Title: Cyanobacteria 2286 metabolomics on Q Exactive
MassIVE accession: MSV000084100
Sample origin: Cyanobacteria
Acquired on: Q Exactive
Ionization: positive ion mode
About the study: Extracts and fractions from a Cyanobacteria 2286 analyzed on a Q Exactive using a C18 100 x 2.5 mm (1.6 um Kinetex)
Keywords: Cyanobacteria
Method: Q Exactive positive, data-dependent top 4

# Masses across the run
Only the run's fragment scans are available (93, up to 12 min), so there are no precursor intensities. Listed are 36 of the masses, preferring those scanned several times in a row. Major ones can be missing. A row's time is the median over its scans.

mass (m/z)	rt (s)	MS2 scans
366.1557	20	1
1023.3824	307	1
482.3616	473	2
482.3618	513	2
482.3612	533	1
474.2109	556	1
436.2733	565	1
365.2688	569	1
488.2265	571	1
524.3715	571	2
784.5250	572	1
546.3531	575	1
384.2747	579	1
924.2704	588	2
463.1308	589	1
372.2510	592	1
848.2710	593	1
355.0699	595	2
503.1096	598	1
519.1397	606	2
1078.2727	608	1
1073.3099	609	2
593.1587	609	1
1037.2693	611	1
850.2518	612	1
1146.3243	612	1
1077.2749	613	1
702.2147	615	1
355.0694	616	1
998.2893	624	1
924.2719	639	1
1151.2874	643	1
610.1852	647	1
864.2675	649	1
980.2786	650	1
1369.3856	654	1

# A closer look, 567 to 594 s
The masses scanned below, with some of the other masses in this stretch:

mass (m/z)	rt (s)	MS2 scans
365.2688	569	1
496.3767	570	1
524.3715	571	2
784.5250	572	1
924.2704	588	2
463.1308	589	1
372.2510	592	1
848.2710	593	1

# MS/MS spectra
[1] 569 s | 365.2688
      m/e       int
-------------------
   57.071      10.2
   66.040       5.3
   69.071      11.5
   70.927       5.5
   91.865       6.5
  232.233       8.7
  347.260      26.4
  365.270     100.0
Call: Ion formula probably C22H37O4+. (p = 0.86).
Structure candidates for C22H36O4 [M+H]+, most likely first: 2,4-dihydroxy-6-pentadecylbenzoic acid, CCCCCCCCCCCCCCCc1cc(O)cc(O)c1C(=O)O: 0.24; 2,3-dihydroxy-4,5,6-tripentylbenzoic acid, CCCCCc1c(O)c(O)c(C(=O)O)c(CCCCC)c1CCCCC: 0.08; 1-(2,3,4-trihydroxyphenyl)hexadecan-1-one, CCCCCCCCCCCCCCCC(=O)c1ccc(O)c(O)c1O: 0.07; other: 0.61
Peaks: 57.071 C4H9+; 69.071 C5H9+; 347.260 C22H35O3+ loss of H2O; 365.270 C22H37O4+ (precursor)

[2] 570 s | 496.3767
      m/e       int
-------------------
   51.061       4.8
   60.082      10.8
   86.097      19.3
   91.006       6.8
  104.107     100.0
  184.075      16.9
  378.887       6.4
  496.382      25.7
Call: Probably LPC O-17:0, C25H54NO6P, as [M+H]+. (p = 0.79).
Peaks: 60.082 C3H10N+; 86.097 C5H12N+; 104.107 C5H14NO+; 184.075 C5H15NO4P+; 496.382 C25H55NO6P+ (precursor)

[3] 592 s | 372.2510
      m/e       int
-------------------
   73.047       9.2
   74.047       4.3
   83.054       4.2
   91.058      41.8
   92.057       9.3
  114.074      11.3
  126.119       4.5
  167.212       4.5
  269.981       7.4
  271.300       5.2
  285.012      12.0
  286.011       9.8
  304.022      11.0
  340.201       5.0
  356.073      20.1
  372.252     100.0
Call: Ion formula probably C18H34N3O5+. The call may need more than this one scan.

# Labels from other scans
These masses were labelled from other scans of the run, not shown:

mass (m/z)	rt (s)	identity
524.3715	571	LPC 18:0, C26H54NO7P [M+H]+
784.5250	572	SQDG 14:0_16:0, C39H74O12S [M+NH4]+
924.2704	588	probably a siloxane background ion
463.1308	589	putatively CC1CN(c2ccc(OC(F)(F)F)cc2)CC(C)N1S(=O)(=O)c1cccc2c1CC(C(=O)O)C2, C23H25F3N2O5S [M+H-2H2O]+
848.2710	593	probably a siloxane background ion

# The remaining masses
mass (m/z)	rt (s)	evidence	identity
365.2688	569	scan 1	tentatively C22H37O4+
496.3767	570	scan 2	likely LPC O-17:0, C25H54NO6P [M+H]+
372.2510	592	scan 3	tentatively C18H34N3O5+